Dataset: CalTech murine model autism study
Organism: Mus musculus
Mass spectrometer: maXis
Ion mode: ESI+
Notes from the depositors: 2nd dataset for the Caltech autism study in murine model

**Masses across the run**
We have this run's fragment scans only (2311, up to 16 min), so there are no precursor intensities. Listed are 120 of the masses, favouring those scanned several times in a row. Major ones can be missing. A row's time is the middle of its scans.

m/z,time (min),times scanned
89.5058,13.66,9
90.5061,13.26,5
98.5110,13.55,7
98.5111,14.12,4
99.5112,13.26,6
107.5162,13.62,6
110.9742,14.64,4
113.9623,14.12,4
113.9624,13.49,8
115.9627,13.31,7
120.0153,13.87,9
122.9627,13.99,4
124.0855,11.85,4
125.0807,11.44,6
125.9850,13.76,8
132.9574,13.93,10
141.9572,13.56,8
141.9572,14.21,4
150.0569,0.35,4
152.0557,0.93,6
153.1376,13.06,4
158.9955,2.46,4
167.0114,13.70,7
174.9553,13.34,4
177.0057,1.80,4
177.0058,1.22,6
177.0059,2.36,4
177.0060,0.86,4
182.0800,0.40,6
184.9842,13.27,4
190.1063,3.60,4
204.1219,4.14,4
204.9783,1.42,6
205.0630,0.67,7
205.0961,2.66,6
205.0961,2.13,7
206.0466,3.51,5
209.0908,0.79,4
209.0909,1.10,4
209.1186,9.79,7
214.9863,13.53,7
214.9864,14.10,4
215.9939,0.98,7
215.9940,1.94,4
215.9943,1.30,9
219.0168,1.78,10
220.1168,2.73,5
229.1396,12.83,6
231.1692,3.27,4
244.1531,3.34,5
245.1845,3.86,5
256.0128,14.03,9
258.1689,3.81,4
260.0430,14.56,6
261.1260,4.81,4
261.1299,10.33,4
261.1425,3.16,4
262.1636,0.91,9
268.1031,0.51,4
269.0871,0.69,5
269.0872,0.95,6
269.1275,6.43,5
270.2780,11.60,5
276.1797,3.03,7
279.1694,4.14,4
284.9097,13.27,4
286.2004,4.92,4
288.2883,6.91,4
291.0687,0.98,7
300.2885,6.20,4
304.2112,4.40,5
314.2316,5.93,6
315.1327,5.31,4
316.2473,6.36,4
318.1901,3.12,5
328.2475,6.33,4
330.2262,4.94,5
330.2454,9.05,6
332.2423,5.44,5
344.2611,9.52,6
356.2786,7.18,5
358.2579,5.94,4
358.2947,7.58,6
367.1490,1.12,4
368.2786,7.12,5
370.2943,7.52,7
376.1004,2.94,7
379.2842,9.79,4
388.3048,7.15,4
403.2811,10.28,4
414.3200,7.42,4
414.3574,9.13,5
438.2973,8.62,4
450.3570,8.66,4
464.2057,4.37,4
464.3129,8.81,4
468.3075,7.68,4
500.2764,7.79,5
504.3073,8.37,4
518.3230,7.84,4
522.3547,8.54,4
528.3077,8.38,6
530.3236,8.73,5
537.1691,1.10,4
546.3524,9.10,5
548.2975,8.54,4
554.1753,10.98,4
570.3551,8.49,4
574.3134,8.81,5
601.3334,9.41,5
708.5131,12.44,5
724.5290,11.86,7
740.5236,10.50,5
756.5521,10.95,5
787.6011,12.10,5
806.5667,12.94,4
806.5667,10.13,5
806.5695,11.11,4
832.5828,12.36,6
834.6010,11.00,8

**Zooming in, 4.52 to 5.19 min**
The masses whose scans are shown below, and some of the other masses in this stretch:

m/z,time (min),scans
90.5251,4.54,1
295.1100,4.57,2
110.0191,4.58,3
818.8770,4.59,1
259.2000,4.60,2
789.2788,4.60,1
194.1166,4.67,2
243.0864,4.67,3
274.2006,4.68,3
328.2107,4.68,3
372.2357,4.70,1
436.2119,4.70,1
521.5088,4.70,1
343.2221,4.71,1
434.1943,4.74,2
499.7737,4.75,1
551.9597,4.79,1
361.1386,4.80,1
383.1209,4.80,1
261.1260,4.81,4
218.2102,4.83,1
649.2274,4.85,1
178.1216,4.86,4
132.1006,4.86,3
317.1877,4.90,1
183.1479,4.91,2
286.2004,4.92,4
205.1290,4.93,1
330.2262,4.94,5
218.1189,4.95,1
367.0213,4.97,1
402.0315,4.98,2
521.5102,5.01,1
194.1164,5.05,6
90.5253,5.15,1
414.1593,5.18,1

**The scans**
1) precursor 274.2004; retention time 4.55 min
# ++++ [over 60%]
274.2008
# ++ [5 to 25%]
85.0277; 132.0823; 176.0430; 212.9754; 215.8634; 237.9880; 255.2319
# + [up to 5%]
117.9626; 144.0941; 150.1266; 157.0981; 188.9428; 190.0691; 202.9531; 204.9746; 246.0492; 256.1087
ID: Tentative composition C14H28NO4+.

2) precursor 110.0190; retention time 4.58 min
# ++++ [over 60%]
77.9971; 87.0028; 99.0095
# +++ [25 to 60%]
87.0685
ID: Reads as inorganic or metal-containing ion. This scan alone may not settle the call. Estimated probability 0.80.

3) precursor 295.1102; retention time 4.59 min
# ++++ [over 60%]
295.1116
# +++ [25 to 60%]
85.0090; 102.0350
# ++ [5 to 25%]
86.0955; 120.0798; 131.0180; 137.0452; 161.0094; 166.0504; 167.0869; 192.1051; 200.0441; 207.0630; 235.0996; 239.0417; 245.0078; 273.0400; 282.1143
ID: Fragments with one fitting formula: 120.0798 C8H10N+, 86.0955 C5H12N+.

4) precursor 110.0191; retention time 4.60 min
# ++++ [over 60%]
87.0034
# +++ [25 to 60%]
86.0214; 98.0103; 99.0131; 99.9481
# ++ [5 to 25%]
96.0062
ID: Reads as inorganic or metal-containing ion. This scan alone may not settle the call. Estimated probability 0.79.

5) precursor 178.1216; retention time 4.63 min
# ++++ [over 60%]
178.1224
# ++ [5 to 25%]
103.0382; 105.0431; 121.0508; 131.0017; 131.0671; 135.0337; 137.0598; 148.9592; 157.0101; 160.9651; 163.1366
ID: Tentative composition C11H16NO+. This scan alone may not settle the call.

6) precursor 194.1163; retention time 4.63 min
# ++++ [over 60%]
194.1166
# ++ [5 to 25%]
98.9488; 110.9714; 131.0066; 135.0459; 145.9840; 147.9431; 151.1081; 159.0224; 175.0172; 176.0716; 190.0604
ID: Tentative composition C11H16NO2+. This scan alone may not settle the call.

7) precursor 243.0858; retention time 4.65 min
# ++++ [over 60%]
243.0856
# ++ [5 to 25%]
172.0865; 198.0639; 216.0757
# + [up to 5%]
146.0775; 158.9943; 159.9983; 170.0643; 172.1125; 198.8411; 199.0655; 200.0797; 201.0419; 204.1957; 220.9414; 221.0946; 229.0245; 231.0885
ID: [M+H]+ of C12H10N4O2; best candidate, uncertain: lumichrome, Cc1cc2nc3[nH]c(=O)[nH]c(=O)c3nc2cc1C. Estimated probability 0.58. Class: Pteridines and derivatives.
Candidates for C12H10N4O2 [M+H]+, with the chance of each: lumichrome, Cc1cc2nc3[nH]c(=O)[nH]c(=O)c3nc2cc1C 0.58 | not listed 0.42
Fragment ions: 243.0856 C12H11N4O2+ precursor | 216.0757 C11H10N3O2+ (loss of HCN) | 200.0797 C11H10N3O+ (loss of HNCO) | 198.0639 C11H8N3O+ (loss of CH3NO) | 172.0865 C10H10N3+ (loss of C2HNO2)

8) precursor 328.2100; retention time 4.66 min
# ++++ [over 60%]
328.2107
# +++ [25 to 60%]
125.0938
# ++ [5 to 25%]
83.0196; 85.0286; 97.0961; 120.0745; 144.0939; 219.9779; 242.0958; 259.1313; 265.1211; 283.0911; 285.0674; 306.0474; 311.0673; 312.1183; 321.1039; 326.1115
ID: Tentative composition C17H30NO5+. This scan alone may not settle the call. Some main peaks are unassigned, so the spectrum may be mixed.

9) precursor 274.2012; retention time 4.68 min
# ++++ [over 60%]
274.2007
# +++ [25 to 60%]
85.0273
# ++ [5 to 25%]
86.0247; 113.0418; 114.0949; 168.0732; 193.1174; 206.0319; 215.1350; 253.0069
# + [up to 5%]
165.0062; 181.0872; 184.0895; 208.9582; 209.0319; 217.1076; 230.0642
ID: Tentative composition C14H28NO4+. This scan alone may not settle the call.

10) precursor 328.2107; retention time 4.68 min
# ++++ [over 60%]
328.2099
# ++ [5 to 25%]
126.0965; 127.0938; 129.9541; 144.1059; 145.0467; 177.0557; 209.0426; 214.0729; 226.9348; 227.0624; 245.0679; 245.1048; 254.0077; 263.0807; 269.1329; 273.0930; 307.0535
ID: Tentative composition C17H30NO5+. This scan alone may not settle the call.

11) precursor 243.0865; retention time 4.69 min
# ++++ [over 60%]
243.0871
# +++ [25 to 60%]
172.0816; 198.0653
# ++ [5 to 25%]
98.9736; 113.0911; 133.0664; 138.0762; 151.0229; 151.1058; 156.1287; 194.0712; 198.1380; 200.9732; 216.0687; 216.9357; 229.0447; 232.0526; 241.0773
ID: [M+H]+ of C12H10N4O2; best candidate, uncertain: lumichrome, Cc1cc2nc3[nH]c(=O)[nH]c(=O)c3nc2cc1C. Some main peaks are unassigned, so the spectrum may be mixed.

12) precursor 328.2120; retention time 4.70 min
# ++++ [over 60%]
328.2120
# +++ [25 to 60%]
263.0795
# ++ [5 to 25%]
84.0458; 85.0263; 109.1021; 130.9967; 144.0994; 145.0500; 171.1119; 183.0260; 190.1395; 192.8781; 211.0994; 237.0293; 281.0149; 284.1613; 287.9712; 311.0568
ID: Fragments are those of a acylcarnitine. Mass fits CAR 10:2;O, C17H29NO5, as [M+H]+.
Fragment ions: 328.2120 C17H30NO5+ precursor | 284.1613 C15H24O5+• | 145.0500 C9H7NO+• | 130.9967 C4H3O5+ (loss of C13H27N)

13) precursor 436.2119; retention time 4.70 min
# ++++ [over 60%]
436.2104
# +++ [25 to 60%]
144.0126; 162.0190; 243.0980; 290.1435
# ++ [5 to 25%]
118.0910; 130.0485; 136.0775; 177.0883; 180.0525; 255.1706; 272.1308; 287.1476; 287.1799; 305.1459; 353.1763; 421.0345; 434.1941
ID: Tentatively Glutamyl-S-(C8H17O)-cysteinylglycine, CCCCCCCC(O)SCC(NC(=O)CCC(N)C(=O)O)C(=O)NCC(=O)O or a related isomer (C18H33N3O7S, [M+H]+). This scan alone may not settle the call. Estimated probability 0.65.
Candidates for C18H33N3O7S [M+H]+, with the chance of each: Glutamyl-S-(C8H17O)-cysteinylglycine, CCCCCCCC(O)SCC(NC(=O)CCC(N)C(=O)O)C(=O)NCC(=O)O 0.08 | CCC(O)CCCCCSCC(NC(=O)CCC(N)C(=O)O)C(=O)NCC(=O)O (in silico) 0.05 | NC(CCC(=O)NC(CSCCCCCCCCO)C(=O)NCC(=O)O)C(=O)O (in silico) 0.04 | not listed 0.83
Fragment ions: 436.2104 C18H34N3O7S+ precursor | 353.1763 C17H27N3O3S+• | 305.1459 C16H21N2O4+ | 287.1476 C14H23O6+ (loss of C4H11N3OS) | 272.1308 C13H22NO3S+ (loss of C5H12N2O4) | 255.1706 C16H21N3+• | 180.0525 C8H8N2O3+• | 136.0775 C5H14NOS+ | 130.0485 C5H8NO3+

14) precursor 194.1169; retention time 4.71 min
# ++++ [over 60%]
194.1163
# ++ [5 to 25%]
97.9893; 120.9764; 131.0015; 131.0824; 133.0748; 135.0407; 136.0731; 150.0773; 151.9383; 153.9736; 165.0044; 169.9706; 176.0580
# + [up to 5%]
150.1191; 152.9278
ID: Tentative composition C11H16NO2+. This scan alone may not settle the call.

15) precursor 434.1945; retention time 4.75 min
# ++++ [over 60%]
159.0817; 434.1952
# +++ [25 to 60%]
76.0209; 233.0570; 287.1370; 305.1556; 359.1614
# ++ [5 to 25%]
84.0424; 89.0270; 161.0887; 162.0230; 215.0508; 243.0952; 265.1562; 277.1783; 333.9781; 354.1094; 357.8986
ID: Ion C18H32N3O7S+, likely [M+H]+ of C18H31N3O7S; structure open. Estimated probability 0.90. Class: Carboxylic acids and derivatives. This scan alone may not settle the call.
Candidates for C18H31N3O7S [M+H]+, with the chance of each: CCCCCC(=O)CCSCC(NC(=O)CCC(N)C(=O)O)C(=O)NCC(=O)O (in silico) 0.15 | not listed 0.85
Fragment ions: 434.1952 C18H32N3O7S+ precursor | 359.1614 C16H27N2O5S+ (loss of C2H5NO2) | 354.1094 C15H20N3O5S+ | 287.1370 C16H19N2O3+ | 277.1783 C17H25O3+ (loss of CH7N3O4S) | 265.1562 C11H25N2O3S+ (loss of C7H7NO4) | 243.0952 C10H15N2O5+ (loss of C8H17NO2S) | 215.0508 C13H11OS+ | 162.0230 C8H6N2S+• | 159.0817 C8H15OS+ | 76.0209 C2H6NS+

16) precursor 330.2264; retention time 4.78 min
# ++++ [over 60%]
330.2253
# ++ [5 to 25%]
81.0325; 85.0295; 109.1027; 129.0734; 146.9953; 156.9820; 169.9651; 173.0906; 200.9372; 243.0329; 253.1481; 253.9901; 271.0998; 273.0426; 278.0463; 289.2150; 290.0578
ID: Tentative composition C17H32NO5+. This scan alone may not settle the call.

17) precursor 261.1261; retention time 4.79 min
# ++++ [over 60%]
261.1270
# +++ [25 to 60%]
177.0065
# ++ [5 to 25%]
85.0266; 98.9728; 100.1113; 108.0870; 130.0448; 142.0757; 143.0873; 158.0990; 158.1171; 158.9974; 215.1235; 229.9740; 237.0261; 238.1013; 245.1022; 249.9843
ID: Tentative composition C11H21N2O3S+. This scan alone may not settle the call.

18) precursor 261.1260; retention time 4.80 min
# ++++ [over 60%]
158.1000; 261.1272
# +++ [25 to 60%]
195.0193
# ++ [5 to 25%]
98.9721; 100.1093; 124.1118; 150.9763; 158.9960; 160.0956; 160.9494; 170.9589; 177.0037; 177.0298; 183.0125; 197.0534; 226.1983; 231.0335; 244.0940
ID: Fragments with one fitting formula: 124.1118 C8H14N+.

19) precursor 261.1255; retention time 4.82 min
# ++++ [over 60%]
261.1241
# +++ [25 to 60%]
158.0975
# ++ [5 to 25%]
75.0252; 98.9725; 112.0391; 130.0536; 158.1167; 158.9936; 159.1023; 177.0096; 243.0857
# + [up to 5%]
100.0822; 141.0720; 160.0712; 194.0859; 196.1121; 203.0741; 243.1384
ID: Tentative composition C11H21N2O3S+. This scan alone may not settle the call. Estimated probability 0.70.
Fragment ions: 261.1241 C11H21N2O3S+ precursor | 194.0859 C10H14N2S+• | 159.1023 C11H13N+• | 158.1167 C8H16NO2+ (loss of C3H5NOS) | 158.0975 C8H16NS+ (loss of C3H5NO3) | 141.0720 C8H13S+ (loss of C3H8N2O3) | 112.0391 C5H6NO2+ (loss of C6H15NOS) | 75.0252 C3H7S+ (loss of C8H14N2O3)

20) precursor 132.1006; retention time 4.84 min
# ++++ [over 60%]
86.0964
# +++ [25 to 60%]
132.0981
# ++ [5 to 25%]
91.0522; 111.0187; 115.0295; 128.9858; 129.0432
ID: Ranked ion formulas (unconfirmed): C6H14NO2+ 0.30. Fragments with one fitting formula: 86.0964 C5H12N+.

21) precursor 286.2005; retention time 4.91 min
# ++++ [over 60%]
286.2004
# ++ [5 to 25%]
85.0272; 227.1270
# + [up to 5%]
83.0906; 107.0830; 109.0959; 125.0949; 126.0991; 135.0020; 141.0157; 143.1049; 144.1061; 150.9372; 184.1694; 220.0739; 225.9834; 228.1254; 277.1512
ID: Composition C15H28NO4+; not identified further. Estimated probability 1.00. Class: Fatty Acyls.
Fragment ions: 286.2004 C15H28NO4+ precursor | 227.1270 C12H19O4+ (loss of C3H9N) | 184.1694 C11H22NO+ (loss of C4H6O3) | 143.1049 C8H15O2+ (loss of C7H13NO2) | 125.0949 C8H13O+ (loss of C7H15NO3) | 85.0272 C4H5O2+

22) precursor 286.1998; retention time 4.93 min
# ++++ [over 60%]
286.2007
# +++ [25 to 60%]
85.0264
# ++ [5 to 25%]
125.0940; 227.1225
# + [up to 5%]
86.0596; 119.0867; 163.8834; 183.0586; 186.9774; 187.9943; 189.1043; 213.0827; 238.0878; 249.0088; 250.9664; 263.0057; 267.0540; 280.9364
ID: Composition C15H28NO4+; not identified further.

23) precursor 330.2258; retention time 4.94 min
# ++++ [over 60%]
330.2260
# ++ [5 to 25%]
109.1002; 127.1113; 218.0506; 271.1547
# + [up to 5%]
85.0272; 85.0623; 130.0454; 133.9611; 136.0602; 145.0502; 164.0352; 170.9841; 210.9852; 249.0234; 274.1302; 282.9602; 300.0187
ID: Composition C17H32NO5+; not identified further. This scan alone may not settle the call.

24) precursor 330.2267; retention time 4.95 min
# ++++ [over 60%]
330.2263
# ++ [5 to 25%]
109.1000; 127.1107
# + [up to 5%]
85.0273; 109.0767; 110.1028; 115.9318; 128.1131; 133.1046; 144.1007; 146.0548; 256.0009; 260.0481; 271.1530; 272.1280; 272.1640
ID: Ion C17H32NO5+, likely [M+H]+ of C17H31NO5; structure open. Estimated probability 0.86.
Fragment ions: 330.2263 C17H32NO5+ precursor | 271.1530 C14H23O5+ (loss of C3H9N) | 144.1007 C7H14NO2+ (loss of C10H18O3) | 127.1107 C8H15O+ | 109.1000 C8H13+ | 85.0273 C4H5O2+

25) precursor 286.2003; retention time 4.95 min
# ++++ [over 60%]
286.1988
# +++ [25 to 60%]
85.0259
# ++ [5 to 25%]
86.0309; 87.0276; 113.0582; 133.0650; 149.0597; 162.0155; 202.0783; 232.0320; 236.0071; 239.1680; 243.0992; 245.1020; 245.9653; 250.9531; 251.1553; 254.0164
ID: Composition C15H28NO4+; not identified further. This scan alone may not settle the call.

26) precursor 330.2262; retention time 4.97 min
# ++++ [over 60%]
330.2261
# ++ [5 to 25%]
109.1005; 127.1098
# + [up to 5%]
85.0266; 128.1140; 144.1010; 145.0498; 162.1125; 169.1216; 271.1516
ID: Ion C17H32NO5+, likely [M+H]+ of C17H31NO5; structure open. Estimated probability 0.86.
Fragment ions: 330.2261 C17H32NO5+ precursor | 271.1516 C14H23O5+ (loss of C3H9N) | 169.1216 C10H17O2+ (loss of C7H15NO3) | 162.1125 C7H16NO3+ (loss of C10H16O2) | 144.1010 C7H14NO2+ (loss of C10H18O3) | 127.1098 C8H15O+ | 109.1005 C8H13+ | 85.0266 C4H5O2+

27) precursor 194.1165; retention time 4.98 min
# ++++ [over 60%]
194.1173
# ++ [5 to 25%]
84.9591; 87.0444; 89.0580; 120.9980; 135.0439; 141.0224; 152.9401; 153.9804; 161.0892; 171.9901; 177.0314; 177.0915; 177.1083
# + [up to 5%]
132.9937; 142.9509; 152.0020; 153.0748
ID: Tentative composition C11H16NO2+.

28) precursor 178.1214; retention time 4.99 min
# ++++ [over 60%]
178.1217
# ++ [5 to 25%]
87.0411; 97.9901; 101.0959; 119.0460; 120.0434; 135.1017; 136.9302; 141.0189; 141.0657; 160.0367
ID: Tentative composition C11H16NO+. This scan alone may not settle the call.

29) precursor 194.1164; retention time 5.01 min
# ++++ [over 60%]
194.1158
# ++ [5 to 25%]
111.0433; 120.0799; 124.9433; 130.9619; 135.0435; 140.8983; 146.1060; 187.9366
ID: Ion C11H16NO2+, likely [M+H]+ of C11H15NO2; structure open. Estimated probability 0.88.
Fragment ions: 194.1158 C11H16NO2+ precursor | 135.0435 C8H7O2+ (loss of C3H9N) | 120.0799 C8H10N+ (loss of C3H6O2) | 111.0433 C6H7O2+ (loss of C5H9N)

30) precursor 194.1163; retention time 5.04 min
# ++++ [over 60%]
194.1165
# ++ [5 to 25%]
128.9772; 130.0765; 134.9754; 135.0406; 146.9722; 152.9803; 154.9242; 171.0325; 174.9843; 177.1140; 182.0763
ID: Tentative composition C11H16NO2+. This scan alone may not settle the call.

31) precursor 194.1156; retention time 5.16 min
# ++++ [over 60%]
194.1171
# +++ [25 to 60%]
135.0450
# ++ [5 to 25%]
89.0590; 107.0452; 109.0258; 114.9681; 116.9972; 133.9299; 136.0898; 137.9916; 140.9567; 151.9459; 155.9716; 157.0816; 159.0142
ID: Tentative composition C11H16NO2+. This scan alone may not settle the call.

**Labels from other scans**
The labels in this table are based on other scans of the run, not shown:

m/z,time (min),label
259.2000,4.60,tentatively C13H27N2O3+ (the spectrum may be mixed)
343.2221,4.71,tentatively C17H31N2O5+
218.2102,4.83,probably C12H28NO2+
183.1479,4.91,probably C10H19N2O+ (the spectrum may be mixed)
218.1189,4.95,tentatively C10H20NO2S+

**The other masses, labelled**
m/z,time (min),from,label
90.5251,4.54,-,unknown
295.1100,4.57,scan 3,unknown
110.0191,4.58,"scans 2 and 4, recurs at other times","probably an inorganic or metal-containing ion (perhaps background, or a peak's tail)"
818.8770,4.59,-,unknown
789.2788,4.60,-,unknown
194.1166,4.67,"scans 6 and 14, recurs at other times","tentatively C11H16NO2+ (perhaps background, or a peak's tail)"
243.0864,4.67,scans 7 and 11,"tentatively lumichrome, C12H10N4O2 [M+H]+"
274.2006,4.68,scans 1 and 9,tentatively C14H28NO4+
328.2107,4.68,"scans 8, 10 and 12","CAR 10:2;O, C17H29NO5 [M+H]+"
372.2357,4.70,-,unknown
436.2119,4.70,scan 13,"tentatively Glutamyl-S-(C8H17O)-cysteinylglycine or an isomer, C18H33N3O7S [M+H]+"
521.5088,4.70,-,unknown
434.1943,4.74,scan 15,probably C18H31N3O7S [M+H]+
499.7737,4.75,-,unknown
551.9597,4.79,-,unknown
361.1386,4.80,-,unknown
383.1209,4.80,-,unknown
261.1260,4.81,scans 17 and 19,tentatively C11H21N2O3S+
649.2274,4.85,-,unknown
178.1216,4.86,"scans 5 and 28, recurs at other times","tentatively C11H16NO+ (perhaps background, or a peak's tail)"
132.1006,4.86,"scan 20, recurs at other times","unknown (perhaps background, or a peak's tail)"
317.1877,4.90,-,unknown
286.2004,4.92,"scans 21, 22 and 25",C15H28NO4+
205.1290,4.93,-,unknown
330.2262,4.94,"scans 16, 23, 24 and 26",probably C17H31NO5 [M+H]+
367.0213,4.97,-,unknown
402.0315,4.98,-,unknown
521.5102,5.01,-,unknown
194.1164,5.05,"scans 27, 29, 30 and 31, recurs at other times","probably C11H15NO2 [M+H]+ (perhaps background, or a peak's tail)"
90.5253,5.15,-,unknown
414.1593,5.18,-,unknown